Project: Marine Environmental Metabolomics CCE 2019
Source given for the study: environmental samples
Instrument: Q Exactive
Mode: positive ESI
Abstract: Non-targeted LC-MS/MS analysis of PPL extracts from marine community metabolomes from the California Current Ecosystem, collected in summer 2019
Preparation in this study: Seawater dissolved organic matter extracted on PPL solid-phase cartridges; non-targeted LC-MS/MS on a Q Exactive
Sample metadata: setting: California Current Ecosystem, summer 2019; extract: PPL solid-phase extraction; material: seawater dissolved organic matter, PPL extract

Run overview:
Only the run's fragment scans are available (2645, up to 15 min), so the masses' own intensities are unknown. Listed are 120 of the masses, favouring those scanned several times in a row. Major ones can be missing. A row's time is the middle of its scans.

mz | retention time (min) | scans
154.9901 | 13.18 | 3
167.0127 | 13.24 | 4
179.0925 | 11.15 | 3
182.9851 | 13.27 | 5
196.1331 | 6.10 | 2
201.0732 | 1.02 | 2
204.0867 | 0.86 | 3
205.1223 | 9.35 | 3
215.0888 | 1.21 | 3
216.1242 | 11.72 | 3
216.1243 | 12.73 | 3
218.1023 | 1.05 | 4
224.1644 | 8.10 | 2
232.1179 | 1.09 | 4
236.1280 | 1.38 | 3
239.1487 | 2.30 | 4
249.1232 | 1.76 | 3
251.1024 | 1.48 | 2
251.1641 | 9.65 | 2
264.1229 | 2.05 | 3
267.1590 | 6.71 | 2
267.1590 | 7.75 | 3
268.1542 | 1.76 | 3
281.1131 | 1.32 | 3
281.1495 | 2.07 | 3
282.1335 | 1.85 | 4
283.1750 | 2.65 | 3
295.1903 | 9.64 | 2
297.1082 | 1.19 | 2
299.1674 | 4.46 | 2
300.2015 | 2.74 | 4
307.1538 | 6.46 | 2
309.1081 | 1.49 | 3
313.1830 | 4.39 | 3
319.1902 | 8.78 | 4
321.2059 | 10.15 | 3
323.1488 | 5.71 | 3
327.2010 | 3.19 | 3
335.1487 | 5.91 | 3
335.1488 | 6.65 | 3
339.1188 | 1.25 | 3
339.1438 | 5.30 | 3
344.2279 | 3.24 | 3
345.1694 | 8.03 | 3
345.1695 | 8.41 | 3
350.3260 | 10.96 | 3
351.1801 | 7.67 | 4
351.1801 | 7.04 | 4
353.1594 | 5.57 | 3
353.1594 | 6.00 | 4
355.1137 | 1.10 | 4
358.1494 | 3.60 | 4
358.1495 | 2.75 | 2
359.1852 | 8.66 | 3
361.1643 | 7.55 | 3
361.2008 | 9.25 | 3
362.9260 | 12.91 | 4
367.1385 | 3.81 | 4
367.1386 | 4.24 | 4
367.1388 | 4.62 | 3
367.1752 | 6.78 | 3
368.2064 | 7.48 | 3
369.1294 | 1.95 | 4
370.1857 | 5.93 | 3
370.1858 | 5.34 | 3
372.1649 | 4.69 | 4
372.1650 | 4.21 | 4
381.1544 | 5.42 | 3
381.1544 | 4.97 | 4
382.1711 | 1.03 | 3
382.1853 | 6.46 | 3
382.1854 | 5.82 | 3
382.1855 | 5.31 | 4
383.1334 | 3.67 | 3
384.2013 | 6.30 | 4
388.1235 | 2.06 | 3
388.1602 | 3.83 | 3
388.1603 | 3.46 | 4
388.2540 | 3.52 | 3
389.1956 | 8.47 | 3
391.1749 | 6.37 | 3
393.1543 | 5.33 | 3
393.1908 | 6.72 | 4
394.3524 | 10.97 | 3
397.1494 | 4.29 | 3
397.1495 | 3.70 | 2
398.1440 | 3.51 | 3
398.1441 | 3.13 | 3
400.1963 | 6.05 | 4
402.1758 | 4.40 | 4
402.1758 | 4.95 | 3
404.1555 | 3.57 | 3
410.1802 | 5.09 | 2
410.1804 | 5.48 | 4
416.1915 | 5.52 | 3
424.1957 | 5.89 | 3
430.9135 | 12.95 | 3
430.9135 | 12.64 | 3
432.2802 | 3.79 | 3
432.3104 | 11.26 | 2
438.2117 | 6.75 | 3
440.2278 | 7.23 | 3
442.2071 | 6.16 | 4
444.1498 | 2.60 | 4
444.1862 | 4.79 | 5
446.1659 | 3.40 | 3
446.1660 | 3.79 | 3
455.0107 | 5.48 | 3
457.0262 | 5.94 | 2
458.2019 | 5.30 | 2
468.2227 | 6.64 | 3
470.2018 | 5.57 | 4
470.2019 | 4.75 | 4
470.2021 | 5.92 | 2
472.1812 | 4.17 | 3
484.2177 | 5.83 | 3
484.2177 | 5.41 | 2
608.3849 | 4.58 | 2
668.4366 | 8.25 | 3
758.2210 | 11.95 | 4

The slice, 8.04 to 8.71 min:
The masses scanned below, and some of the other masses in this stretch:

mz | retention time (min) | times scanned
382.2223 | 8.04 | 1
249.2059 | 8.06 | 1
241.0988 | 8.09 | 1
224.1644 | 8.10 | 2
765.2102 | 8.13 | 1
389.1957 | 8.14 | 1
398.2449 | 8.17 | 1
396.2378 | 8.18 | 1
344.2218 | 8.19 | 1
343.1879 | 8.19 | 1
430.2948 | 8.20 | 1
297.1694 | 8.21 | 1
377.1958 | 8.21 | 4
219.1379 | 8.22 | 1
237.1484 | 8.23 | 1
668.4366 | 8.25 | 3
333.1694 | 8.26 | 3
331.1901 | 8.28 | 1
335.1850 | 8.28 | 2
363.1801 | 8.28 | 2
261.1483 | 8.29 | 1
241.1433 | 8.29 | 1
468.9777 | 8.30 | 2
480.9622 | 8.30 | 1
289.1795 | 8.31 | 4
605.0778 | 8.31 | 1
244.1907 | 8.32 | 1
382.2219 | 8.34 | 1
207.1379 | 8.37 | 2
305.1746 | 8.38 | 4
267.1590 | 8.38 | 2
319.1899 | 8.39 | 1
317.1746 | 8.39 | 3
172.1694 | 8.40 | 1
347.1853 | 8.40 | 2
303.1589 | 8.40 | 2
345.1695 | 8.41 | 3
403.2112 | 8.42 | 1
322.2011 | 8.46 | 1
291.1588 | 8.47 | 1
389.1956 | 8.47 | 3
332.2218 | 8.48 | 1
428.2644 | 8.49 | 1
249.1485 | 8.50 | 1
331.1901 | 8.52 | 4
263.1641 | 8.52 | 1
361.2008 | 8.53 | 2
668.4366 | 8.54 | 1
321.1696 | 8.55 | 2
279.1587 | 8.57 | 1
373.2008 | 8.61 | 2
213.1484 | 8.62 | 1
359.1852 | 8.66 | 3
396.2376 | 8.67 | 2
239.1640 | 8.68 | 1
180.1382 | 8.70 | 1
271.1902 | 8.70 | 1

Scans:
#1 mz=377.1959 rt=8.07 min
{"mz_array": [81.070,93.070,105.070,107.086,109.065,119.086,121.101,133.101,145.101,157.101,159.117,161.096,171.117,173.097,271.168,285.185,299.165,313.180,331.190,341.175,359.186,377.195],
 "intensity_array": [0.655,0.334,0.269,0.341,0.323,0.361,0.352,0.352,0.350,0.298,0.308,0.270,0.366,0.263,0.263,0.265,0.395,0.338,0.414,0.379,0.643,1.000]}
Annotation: C21H29O6+; most likely C21H28O6 as [M+H]+. No structure assigned. Estimated probability 0.87.
Peak formulas, by exact mass:
- 377.195 = C21H29O6+ (precursor)
- 359.186 = C21H27O5+ loss of H2O
- 341.175 = C21H25O4+ loss of 2 H2O
- 331.190 = C20H27O4+ loss of CH2O2
- 313.180 = C20H25O3+ loss of CH2O2 + H2O
- 299.165 = C19H23O3+ loss of C2H6O3
- 285.185 = C19H25O2+ loss of C2H4O4
- 171.117 = C13H15+
- 119.086 = C9H11+
- 109.065 = C7H9O+
- 107.086 = C8H11+
- 105.070 = C8H9+
- 93.070 = C7H9+
- 81.070 = C6H9+

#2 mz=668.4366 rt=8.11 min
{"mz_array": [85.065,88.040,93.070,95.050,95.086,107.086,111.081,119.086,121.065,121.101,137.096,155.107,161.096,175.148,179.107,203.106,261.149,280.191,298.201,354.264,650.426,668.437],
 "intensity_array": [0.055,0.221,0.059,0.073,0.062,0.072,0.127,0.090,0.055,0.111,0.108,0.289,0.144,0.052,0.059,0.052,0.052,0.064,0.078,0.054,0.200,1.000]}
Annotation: The ion is C36H62NO10+. Estimated probability 0.97.
Peak formulas, by exact mass:
- 668.437 = C36H62NO10+ (precursor)
- 650.426 = C36H60NO9+ loss of H2O
- 354.264 = C20H36NO4+
- 280.191 = C16H26NO3+
- 261.149 = C16H21O3+
- 203.106 = C13H15O2+
- 179.107 = C11H15O2+
- 175.148 = C13H19+
- 155.107 = C9H15O2+
- 137.096 = C9H13O+
- 121.065 = C8H9O+
- 119.086 = C9H11+
- 111.081 = C7H11O+
- 107.086 = C8H11+
- 95.086 = C7H11+
- 95.050 = C6H7O+
- 93.070 = C7H9+
- 88.040 = C3H6NO2+
- 85.065 = C5H9O+

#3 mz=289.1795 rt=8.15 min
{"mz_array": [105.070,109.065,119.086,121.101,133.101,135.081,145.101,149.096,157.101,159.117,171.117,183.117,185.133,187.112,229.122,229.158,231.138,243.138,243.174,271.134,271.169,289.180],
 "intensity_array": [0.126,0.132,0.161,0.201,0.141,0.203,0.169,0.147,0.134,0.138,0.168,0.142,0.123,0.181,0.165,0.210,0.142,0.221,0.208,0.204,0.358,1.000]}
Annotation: The ion is C18H25O3+. Estimated probability 0.96.
Peak formulas, by exact mass:
- 289.180 = C18H25O3+ (precursor)
- 271.169 = C18H23O2+ loss of H2O
- 243.174 = C17H23O+ loss of CH2O2
- 243.138 = C16H19O2+ loss of C2H6O
- 231.138 = C15H19O2+ loss of C3H6O
- 229.158 = C16H21O+ loss of C2H4O2
- 229.122 = C15H17O2+ loss of C3H8O
- 187.112 = C13H15O+ loss of C5H10O2
- 185.133 = C14H17+ loss of C4H8O3
- 183.117 = C14H15+ loss of C4H10O3
- 171.117 = C13H15+ loss of C5H10O3
- 149.096 = C10H13O+ loss of C8H12O2
- 119.086 = C9H11+ loss of C9H14O3
- 109.065 = C7H9O+ loss of C11H16O2
- 105.070 = C8H9+ loss of C10H16O3

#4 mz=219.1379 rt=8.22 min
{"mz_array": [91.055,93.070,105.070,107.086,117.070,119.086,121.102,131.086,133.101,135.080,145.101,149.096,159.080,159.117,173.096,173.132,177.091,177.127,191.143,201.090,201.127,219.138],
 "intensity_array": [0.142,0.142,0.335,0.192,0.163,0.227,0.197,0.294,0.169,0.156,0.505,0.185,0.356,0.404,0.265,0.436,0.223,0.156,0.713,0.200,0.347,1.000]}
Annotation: The ion is C14H19O2+. Estimated probability 1.00.
Peak formulas, by exact mass:
- 219.138 = C14H19O2+ (precursor)
- 201.127 = C14H17O+ loss of H2O
- 191.143 = C13H19O+ loss of CO
- 177.127 = C12H17O+ loss of C2H2O
- 177.091 = C11H13O2+ loss of C3H6
- 173.132 = C13H17+ loss of CH2O2
- 159.080 = C11H11O+ loss of C3H8O
- 149.096 = C10H13O+ loss of C4H6O
- 131.086 = C10H11+ loss of C4H8O2
- 119.086 = C9H11+ loss of C5H8O2
- 117.070 = C9H9+ loss of C5H10O2
- 107.086 = C8H11+ loss of C6H8O2
- 105.070 = C8H9+ loss of C6H10O2
- 93.070 = C7H9+ loss of C7H10O2
- 91.055 = C7H7+ loss of C7H12O2

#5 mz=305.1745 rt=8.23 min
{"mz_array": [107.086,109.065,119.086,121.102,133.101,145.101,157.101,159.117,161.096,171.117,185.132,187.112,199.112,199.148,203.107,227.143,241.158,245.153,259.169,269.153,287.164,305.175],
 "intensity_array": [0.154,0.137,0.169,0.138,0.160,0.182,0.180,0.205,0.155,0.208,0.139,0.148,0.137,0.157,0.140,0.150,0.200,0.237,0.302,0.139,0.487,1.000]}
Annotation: The ion is C18H25O4+. Estimated probability 1.00.
Peak formulas, by exact mass:
- 305.175 = C18H25O4+ (precursor)
- 287.164 = C18H23O3+ loss of H2O
- 259.169 = C17H23O2+ loss of CH2O2
- 245.153 = C16H21O2+ loss of C2H4O2
- 241.158 = C17H21O+ loss of CH2O2 + H2O
- 203.107 = C13H15O2+ loss of C5H10O2
- 199.148 = C15H19+ loss of C3H6O4
- 199.112 = C14H15O+ loss of C4H10O3
- 187.112 = C13H15O+ loss of C5H10O3
- 185.132 = C14H17+ loss of C4H8O4
- 171.117 = C13H15+ loss of C5H10O4
- 119.086 = C9H11+ loss of C9H14O4
- 109.065 = C7H9O+ loss of C11H16O3
- 107.086 = C8H11+ loss of C10H14O4

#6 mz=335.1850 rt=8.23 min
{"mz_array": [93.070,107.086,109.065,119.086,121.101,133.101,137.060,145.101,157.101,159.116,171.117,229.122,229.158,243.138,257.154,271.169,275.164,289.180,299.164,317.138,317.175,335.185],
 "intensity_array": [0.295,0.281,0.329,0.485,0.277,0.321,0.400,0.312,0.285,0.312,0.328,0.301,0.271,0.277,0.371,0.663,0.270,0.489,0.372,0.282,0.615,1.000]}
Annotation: The ion is C19H27O5+. Estimated probability 1.00.
Peak formulas, by exact mass:
- 335.185 = C19H27O5+ (precursor)
- 317.175 = C19H25O4+ loss of H2O
- 299.164 = C19H23O3+ loss of 2 H2O
- 289.180 = C18H25O3+ loss of CH2O2
- 275.164 = C17H23O3+ loss of C2H4O2
- 271.169 = C18H23O2+ loss of CH2O2 + H2O
- 257.154 = C17H21O2+ loss of C2H6O3
- 243.138 = C16H19O2+ loss of C3H8O3
- 229.122 = C15H17O2+ loss of C4H10O3
- 171.117 = C13H15+ loss of C6H12O5
- 137.060 = C8H9O2+ loss of C11H18O3
- 119.086 = C9H11+
- 109.065 = C7H9O+
- 107.086 = C8H11+
- 93.070 = C7H9+

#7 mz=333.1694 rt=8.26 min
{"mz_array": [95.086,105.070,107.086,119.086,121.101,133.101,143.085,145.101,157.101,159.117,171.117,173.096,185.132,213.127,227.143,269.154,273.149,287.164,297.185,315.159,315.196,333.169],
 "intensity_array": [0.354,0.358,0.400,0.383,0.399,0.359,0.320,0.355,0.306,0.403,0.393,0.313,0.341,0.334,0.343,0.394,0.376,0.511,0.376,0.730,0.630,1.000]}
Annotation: The ion is C19H25O5+. Estimated probability 1.00.
Peak formulas, by exact mass:
- 333.169 = C19H25O5+ (precursor)
- 315.159 = C19H23O4+ loss of H2O
- 287.164 = C18H23O3+ loss of CH2O2
- 273.149 = C17H21O3+ loss of C2H4O2
- 269.154 = C18H21O2+ loss of CH2O2 + H2O
- 227.143 = C16H19O+ loss of C3H6O4
- 213.127 = C15H17O+ loss of C4H8O4
- 185.132 = C14H17+ loss of C5H8O5
- 171.117 = C13H15+ loss of C6H10O5
- 143.085 = C11H11+ loss of C8H14O5
- 119.086 = C9H11+
- 107.086 = C8H11+
- 105.070 = C8H9+
- 95.086 = C7H11+

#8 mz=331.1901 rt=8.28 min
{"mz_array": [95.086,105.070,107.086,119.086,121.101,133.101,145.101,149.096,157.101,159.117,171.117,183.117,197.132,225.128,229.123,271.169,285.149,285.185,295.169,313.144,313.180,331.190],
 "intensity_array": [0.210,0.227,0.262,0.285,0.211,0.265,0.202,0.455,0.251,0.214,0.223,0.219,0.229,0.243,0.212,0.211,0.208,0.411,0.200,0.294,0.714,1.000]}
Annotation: The ion is C20H27O4+. Estimated probability 0.99.
Peak formulas, by exact mass:
- 331.190 = C20H27O4+ (precursor)
- 313.180 = C20H25O3+ loss of H2O
- 285.185 = C19H25O2+ loss of CH2O2
- 285.149 = C18H21O3+ loss of C2H6O
- 229.123 = C15H17O2+ loss of C5H10O2
- 225.128 = C16H17O+ loss of C4H10O3
- 197.132 = C15H17+ loss of C5H10O4
- 183.117 = C14H15+ loss of C6H12O4
- 171.117 = C13H15+ loss of C7H12O4
- 149.096 = C10H13O+ loss of C10H14O3
- 119.086 = C9H11+
- 107.086 = C8H11+
- 105.070 = C8H9+
- 95.086 = C7H11+

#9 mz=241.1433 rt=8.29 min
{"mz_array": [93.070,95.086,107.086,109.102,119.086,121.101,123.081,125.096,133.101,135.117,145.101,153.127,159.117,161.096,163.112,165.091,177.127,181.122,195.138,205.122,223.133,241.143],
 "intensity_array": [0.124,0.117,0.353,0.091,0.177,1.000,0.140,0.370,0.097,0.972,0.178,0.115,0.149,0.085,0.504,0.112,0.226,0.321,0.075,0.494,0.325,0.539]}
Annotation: C13H21O4+; most likely C13H20O4 as [M+H]+. No structure assigned. Estimated probability 0.96.
Peak formulas, by exact mass:
- 241.143 = C13H21O4+ (precursor)
- 223.133 = C13H19O3+ loss of H2O
- 205.122 = C13H17O2+ loss of 2 H2O
- 195.138 = C12H19O2+ loss of CH2O2
- 181.122 = C11H17O2+ loss of C2H4O2
- 177.127 = C12H17O+ loss of CH2O2 + H2O
- 165.091 = C10H13O2+ loss of C3H8O2
- 163.112 = C11H15O+ loss of C2H6O3
- 153.127 = C10H17O+ loss of C3H4O3
- 135.117 = C10H15+ loss of C3H6O4
- 125.096 = C8H13O+ loss of C5H8O3
- 123.081 = C8H11O+ loss of C5H10O3
- 119.086 = C9H11+ loss of C4H10O4
- 109.102 = C8H13+ loss of C5H8O4
- 107.086 = C8H11+ loss of C5H10O4
- 95.086 = C7H11+ loss of C6H10O4
- 93.070 = C7H9+ loss of C6H12O4

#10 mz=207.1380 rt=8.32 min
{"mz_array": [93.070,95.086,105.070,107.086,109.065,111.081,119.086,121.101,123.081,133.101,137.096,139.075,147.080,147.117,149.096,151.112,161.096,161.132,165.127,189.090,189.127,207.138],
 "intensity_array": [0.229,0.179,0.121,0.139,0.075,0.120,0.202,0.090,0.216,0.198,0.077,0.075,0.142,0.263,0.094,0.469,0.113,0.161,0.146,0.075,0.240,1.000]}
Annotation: The ion is C13H19O2+. Estimated probability 1.00.
Peak formulas, by exact mass:
- 207.138 = C13H19O2+ (precursor)
- 189.127 = C13H17O+ loss of H2O
- 165.127 = C11H17O+ loss of C2H2O
- 161.132 = C12H17+ loss of CH2O2
- 151.112 = C10H15O+ loss of C3H4O
- 149.096 = C10H13O+ loss of C3H6O
- 147.117 = C11H15+ loss of C2H4O2
- 147.080 = C10H11O+ loss of C3H8O
- 139.075 = C8H11O2+ loss of C5H8
- 137.096 = C9H13O+ loss of C4H6O
- 123.081 = C8H11O+ loss of C5H8O
- 119.086 = C9H11+ loss of C4H8O2
- 111.081 = C7H11O+ loss of C6H8O
- 109.065 = C7H9O+ loss of C6H10O
- 107.086 = C8H11+ loss of C5H8O2
- 105.070 = C8H9+ loss of C5H10O2
- 95.086 = C7H11+ loss of C6H8O2
- 93.070 = C7H9+ loss of C6H10O2

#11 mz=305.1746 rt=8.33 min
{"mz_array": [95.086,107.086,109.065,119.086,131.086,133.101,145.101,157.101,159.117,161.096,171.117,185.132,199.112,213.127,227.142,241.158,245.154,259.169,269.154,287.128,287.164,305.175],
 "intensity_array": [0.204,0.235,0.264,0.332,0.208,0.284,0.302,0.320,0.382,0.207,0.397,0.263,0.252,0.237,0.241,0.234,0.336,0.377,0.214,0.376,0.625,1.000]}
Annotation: The ion is C18H25O4+. Estimated probability 1.00.
Peak formulas, by exact mass:
- 305.175 = C18H25O4+ (precursor)
- 287.164 = C18H23O3+ loss of H2O
- 269.154 = C18H21O2+ loss of 2 H2O
- 259.169 = C17H23O2+ loss of CH2O2
- 245.154 = C16H21O2+ loss of C2H4O2
- 213.127 = C15H17O+ loss of C3H8O3
- 199.112 = C14H15O+ loss of C4H10O3
- 185.132 = C14H17+ loss of C4H8O4
- 171.117 = C13H15+ loss of C5H10O4
- 131.086 = C10H11+ loss of C8H14O4
- 119.086 = C9H11+ loss of C9H14O4
- 109.065 = C7H9O+ loss of C11H16O3
- 107.086 = C8H11+ loss of C10H14O4
- 95.086 = C7H11+

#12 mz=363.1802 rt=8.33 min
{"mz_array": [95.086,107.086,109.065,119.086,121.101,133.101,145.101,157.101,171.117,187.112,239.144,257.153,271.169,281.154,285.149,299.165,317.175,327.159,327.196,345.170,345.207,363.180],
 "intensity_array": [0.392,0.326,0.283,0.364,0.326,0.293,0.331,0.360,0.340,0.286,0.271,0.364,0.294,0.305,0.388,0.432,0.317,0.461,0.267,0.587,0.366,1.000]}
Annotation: C20H27O6+; most likely C20H26O6 as [M+H]+. No structure assigned. Estimated probability 0.91.
Peak formulas, by exact mass:
- 363.180 = C20H27O6+ (precursor)
- 345.170 = C20H25O5+ loss of H2O
- 327.159 = C20H23O4+ loss of 2 H2O
- 317.175 = C19H25O4+ loss of CH2O2
- 299.165 = C19H23O3+ loss of CH2O2 + H2O
- 285.149 = C18H21O3+ loss of C2H6O3
- 281.154 = C19H21O2+
- 271.169 = C18H23O2+ loss of C2H4O4
- 239.144 = C17H19O+ loss of C3H8O5
- 187.112 = C13H15O+ loss of C7H12O5
- 171.117 = C13H15+ loss of C7H12O6
- 119.086 = C9H11+
- 109.065 = C7H9O+
- 107.086 = C8H11+
- 95.086 = C7H11+

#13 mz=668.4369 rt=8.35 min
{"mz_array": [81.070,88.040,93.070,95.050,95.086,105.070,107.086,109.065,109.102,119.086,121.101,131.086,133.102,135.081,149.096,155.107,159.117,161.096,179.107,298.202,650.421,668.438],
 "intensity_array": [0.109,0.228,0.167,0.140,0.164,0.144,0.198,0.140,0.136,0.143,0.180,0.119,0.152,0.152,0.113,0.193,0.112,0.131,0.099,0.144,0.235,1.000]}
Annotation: The ion is C36H62NO10+. Estimated probability 0.99.
Peak formulas, by exact mass:
- 668.438 = C36H62NO10+ (precursor)
- 298.202 = C16H28NO4+
- 179.107 = C11H15O2+
- 155.107 = C9H15O2+
- 149.096 = C10H13O+
- 131.086 = C10H11+
- 119.086 = C9H11+
- 109.102 = C8H13+
- 109.065 = C7H9O+
- 107.086 = C8H11+
- 105.070 = C8H9+
- 95.086 = C7H11+
- 95.050 = C6H7O+
- 93.070 = C7H9+
- 88.040 = C3H6NO2+
- 81.070 = C6H9+

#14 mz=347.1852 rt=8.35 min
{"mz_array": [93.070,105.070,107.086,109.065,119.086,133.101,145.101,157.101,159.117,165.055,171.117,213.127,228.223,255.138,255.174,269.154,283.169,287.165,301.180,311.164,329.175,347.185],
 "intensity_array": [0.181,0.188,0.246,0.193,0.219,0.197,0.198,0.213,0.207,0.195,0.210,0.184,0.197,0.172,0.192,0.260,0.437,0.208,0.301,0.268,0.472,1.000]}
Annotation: The ion is C20H27O5+. Estimated probability 0.99.
Peak formulas, by exact mass:
- 347.185 = C20H27O5+ (precursor)
- 329.175 = C20H25O4+ loss of H2O
- 311.164 = C20H23O3+ loss of 2 H2O
- 301.180 = C19H25O3+ loss of CH2O2
- 287.165 = C18H23O3+ loss of C2H4O2
- 283.169 = C19H23O2+ loss of CH2O2 + H2O
- 269.154 = C18H21O2+ loss of C2H6O3
- 255.174 = C18H23O+ loss of C2H4O4
- 255.138 = C17H19O2+ loss of C3H8O3
- 213.127 = C15H17O+ loss of C5H10O4
- 171.117 = C13H15+ loss of C7H12O5
- 165.055 = C9H9O3+ loss of C11H18O2
- 119.086 = C9H11+
- 109.065 = C7H9O+
- 107.086 = C8H11+
- 105.070 = C8H9+
- 93.070 = C7H9+

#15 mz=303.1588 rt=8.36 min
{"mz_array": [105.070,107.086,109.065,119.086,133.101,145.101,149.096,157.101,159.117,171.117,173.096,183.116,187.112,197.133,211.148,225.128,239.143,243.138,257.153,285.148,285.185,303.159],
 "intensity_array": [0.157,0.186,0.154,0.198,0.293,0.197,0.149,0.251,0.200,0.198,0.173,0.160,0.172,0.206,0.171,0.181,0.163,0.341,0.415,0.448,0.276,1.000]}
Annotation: The ion is C18H23O4+. Estimated probability 1.00.
Peak formulas, by exact mass:
- 303.159 = C18H23O4+ (precursor)
- 285.148 = C18H21O3+ loss of H2O
- 257.153 = C17H21O2+ loss of CH2O2
- 243.138 = C16H19O2+ loss of C2H4O2
- 239.143 = C17H19O+ loss of CH2O2 + H2O
- 225.128 = C16H17O+ loss of C2H6O3
- 211.148 = C16H19+ loss of C2H4O4
- 197.133 = C15H17+ loss of C3H6O4
- 187.112 = C13H15O+ loss of C5H8O3
- 183.116 = C14H15+ loss of C4H8O4
- 171.117 = C13H15+ loss of C5H8O4
- 149.096 = C10H13O+ loss of C8H10O3
- 119.086 = C9H11+ loss of C9H12O4
- 109.065 = C7H9O+ loss of C11H14O3
- 107.086 = C8H11+ loss of C10H12O4
- 105.070 = C8H9+ loss of C10H14O4

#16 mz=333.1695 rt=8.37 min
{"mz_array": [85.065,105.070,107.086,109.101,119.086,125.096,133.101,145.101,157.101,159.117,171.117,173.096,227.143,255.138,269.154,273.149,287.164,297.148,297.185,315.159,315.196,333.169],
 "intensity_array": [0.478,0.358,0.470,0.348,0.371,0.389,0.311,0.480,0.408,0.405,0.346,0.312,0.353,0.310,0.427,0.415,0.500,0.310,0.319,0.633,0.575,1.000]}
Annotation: The ion is C19H25O5+. Estimated probability 1.00.
Peak formulas, by exact mass:
- 333.169 = C19H25O5+ (precursor)
- 297.148 = C19H21O3+ loss of 2 H2O
- 287.164 = C18H23O3+ loss of CH2O2
- 273.149 = C17H21O3+ loss of C2H4O2
- 269.154 = C18H21O2+ loss of CH2O2 + H2O
- 255.138 = C17H19O2+ loss of C2H6O3
- 227.143 = C16H19O+ loss of C3H6O4
- 171.117 = C13H15+ loss of C6H10O5
- 125.096 = C8H13O+
- 119.086 = C9H11+
- 109.101 = C8H13+
- 107.086 = C8H11+
- 105.070 = C8H9+
- 85.065 = C5H9O+

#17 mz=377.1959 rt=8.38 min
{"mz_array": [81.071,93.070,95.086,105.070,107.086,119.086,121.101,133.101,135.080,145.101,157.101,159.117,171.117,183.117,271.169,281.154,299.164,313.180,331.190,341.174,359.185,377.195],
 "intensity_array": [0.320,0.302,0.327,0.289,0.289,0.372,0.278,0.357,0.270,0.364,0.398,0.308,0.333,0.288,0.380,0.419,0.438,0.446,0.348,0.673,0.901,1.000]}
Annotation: C21H29O6+; most likely C21H28O6 as [M+H]+. No structure assigned. Estimated probability 0.92.
Peak formulas, by exact mass:
- 377.195 = C21H29O6+ (precursor)
- 331.190 = C20H27O4+ loss of CH2O2
- 281.154 = C19H21O2+
- 271.169 = C18H23O2+ loss of C3H6O4
- 183.117 = C14H15+ loss of C7H14O6
- 171.117 = C13H15+
- 119.086 = C9H11+
- 107.086 = C8H11+
- 105.070 = C8H9+
- 95.086 = C7H11+
- 93.070 = C7H9+
- 81.071 = C6H9+

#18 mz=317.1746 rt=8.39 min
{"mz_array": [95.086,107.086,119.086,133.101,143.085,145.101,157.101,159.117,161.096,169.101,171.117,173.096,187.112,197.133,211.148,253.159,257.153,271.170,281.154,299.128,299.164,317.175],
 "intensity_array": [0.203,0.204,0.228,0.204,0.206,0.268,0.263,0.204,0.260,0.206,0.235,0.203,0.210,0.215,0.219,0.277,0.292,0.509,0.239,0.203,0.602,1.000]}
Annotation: C19H25O4+; most likely C19H24O4 as [M+H]+. No structure assigned. Estimated probability 0.75.
Peak formulas, by exact mass:
- 317.175 = C19H25O4+ (precursor)
- 299.164 = C19H23O3+ loss of H2O
- 281.154 = C19H21O2+ loss of 2 H2O
- 271.170 = C18H23O2+ loss of CH2O2
- 253.159 = C18H21O+ loss of CH2O2 + H2O
- 211.148 = C16H19+ loss of C3H6O4
- 197.133 = C15H17+ loss of C4H8O4
- 187.112 = C13H15O+ loss of C6H10O3
- 171.117 = C13H15+ loss of C6H10O4
- 169.101 = C13H13+ loss of C6H12O4
- 143.085 = C11H11+ loss of C8H14O4
- 119.086 = C9H11+ loss of C10H14O4
- 107.086 = C8H11+
- 95.086 = C7H11+

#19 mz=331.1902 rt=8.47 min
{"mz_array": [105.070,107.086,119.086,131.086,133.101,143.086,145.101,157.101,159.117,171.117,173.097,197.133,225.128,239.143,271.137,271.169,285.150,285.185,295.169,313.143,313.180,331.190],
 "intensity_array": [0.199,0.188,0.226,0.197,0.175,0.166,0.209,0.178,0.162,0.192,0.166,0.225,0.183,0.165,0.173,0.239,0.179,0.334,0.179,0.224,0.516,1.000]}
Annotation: The ion is C20H27O4+. Estimated probability 1.00.
Peak formulas, by exact mass:
- 331.190 = C20H27O4+ (precursor)
- 285.185 = C19H25O2+ loss of CH2O2
- 285.150 = C18H21O3+ loss of C2H6O
- 239.143 = C17H19O+ loss of C3H8O3
- 225.128 = C16H17O+ loss of C4H10O3
- 197.133 = C15H17+ loss of C5H10O4
- 171.117 = C13H15+ loss of C7H12O4
- 143.086 = C11H11+ loss of C9H16O4
- 131.086 = C10H11+
- 119.086 = C9H11+
- 107.086 = C8H11+
- 105.070 = C8H9+

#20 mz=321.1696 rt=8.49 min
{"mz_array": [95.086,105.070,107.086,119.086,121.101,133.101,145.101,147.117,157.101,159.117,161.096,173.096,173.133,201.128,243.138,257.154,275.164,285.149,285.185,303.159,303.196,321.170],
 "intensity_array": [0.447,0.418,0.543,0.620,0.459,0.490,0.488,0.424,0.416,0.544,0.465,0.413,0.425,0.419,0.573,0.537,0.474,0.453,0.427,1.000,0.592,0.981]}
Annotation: C18H25O5+; most likely C18H24O5 as [M+H]+. No structure assigned. Estimated probability 0.89.
Peak formulas, by exact mass:
- 321.170 = C18H25O5+ (precursor)
- 303.159 = C18H23O4+ loss of H2O
- 285.149 = C18H21O3+ loss of 2 H2O
- 275.164 = C17H23O3+ loss of CH2O2
- 257.154 = C17H21O2+ loss of CH2O2 + H2O
- 243.138 = C16H19O2+ loss of C2H6O3
- 201.128 = C14H17O+ loss of C4H8O4
- 173.133 = C13H17+ loss of C5H8O5
- 147.117 = C11H15+ loss of C7H10O5
- 119.086 = C9H11+
- 107.086 = C8H11+
- 105.070 = C8H9+
- 95.086 = C7H11+

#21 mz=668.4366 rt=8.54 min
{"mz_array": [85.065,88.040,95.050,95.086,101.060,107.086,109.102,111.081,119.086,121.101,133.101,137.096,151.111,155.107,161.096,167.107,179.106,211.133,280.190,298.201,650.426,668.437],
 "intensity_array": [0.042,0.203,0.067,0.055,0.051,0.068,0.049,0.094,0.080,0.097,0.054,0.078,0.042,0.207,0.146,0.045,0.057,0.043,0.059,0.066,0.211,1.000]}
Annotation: The ion is C36H62NO10+. Estimated probability 0.97.
Peak formulas, by exact mass:
- 668.437 = C36H62NO10+ (precursor)
- 298.201 = C16H28NO4+
- 211.133 = C12H19O3+
- 167.107 = C10H15O2+
- 155.107 = C9H15O2+
- 151.111 = C10H15O+
- 137.096 = C9H13O+
- 119.086 = C9H11+
- 111.081 = C7H11O+
- 109.102 = C8H13+
- 107.086 = C8H11+
- 101.060 = C5H9O2+
- 95.086 = C7H11+
- 95.050 = C6H7O+
- 88.040 = C3H6NO2+
- 85.065 = C5H9O+

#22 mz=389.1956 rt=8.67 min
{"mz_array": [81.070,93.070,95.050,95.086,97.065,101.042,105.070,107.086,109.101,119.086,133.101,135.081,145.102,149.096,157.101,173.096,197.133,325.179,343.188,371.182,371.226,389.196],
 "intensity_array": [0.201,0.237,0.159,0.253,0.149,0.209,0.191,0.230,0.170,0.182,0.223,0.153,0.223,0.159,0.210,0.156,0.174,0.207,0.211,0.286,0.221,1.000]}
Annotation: The ion is C22H29O6+. Estimated probability 0.99.
Peak formulas, by exact mass:
- 389.196 = C22H29O6+ (precursor)
- 197.133 = C15H17+ loss of C7H12O6
- 149.096 = C10H13O+
- 119.086 = C9H11+
- 109.101 = C8H13+
- 107.086 = C8H11+
- 105.070 = C8H9+
- 97.065 = C6H9O+
- 95.086 = C7H11+
- 95.050 = C6H7O+
- 93.070 = C7H9+
- 81.070 = C6H9+

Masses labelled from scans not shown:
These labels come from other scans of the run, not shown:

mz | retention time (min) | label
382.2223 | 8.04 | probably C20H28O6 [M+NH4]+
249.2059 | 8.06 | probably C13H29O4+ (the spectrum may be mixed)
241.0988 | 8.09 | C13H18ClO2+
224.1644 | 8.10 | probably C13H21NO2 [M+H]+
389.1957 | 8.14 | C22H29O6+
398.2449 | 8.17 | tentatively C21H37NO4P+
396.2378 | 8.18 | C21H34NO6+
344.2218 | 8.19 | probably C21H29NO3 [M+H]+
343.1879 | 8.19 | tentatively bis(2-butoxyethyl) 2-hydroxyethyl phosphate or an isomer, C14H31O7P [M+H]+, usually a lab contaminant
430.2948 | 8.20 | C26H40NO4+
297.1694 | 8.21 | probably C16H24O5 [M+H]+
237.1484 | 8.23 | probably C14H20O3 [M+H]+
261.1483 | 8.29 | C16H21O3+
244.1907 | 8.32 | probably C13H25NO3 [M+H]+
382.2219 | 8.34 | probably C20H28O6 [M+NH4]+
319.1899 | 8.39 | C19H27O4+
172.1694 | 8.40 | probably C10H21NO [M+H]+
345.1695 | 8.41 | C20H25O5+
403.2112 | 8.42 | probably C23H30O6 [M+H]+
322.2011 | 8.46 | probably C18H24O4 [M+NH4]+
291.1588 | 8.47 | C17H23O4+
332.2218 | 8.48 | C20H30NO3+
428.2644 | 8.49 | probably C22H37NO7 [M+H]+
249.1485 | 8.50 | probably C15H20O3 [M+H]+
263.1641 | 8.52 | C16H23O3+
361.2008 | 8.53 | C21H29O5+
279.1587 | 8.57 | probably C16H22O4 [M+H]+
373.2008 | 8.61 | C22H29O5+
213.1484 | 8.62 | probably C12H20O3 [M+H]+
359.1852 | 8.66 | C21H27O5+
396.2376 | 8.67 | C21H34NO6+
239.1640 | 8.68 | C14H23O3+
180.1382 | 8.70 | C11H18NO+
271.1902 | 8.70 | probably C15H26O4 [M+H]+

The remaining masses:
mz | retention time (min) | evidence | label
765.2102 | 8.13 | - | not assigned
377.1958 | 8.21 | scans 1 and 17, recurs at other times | probably C21H28O6 [M+H]+ (perhaps background, or a peak's tail)
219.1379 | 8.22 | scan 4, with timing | probably [M+H-H2O]+ of the molecule that gives 237.1484 (C14H20O3)
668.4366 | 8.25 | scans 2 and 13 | C36H62NO10+
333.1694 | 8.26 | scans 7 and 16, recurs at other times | C19H25O5+ (perhaps background, or a peak's tail)
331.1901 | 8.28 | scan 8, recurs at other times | C20H27O4+ (perhaps background, or a peak's tail)
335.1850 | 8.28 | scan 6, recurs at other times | C19H27O5+ (perhaps background, or a peak's tail)
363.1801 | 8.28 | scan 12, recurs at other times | probably C20H26O6 [M+H]+ (perhaps background, or a peak's tail)
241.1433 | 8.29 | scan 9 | probably C13H20O4 [M+H]+
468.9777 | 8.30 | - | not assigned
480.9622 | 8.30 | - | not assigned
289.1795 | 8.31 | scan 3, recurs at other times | C18H25O3+ (perhaps background, or a peak's tail)
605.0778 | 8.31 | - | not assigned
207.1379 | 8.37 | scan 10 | C13H19O2+
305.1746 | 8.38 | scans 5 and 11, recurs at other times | C18H25O4+ (perhaps background, or a peak's tail)
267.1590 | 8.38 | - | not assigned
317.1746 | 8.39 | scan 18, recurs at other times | probably C19H24O4 [M+H]+ (perhaps background, or a peak's tail)
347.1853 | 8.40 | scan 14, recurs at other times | C20H27O5+ (perhaps background, or a peak's tail)
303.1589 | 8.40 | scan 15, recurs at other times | C18H23O4+ (perhaps background, or a peak's tail)
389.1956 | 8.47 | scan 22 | C22H29O6+
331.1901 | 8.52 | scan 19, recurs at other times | C20H27O4+ (perhaps background, or a peak's tail)
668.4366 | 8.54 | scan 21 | C36H62NO10+
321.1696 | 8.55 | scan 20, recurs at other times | probably C18H24O5 [M+H]+ (perhaps background, or a peak's tail)

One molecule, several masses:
- At 8.23 min, 2 masses probably come from one molecule, C14H20O3: 237.1484 [M+H]+ and 219.1379 [M+H-H2O]+.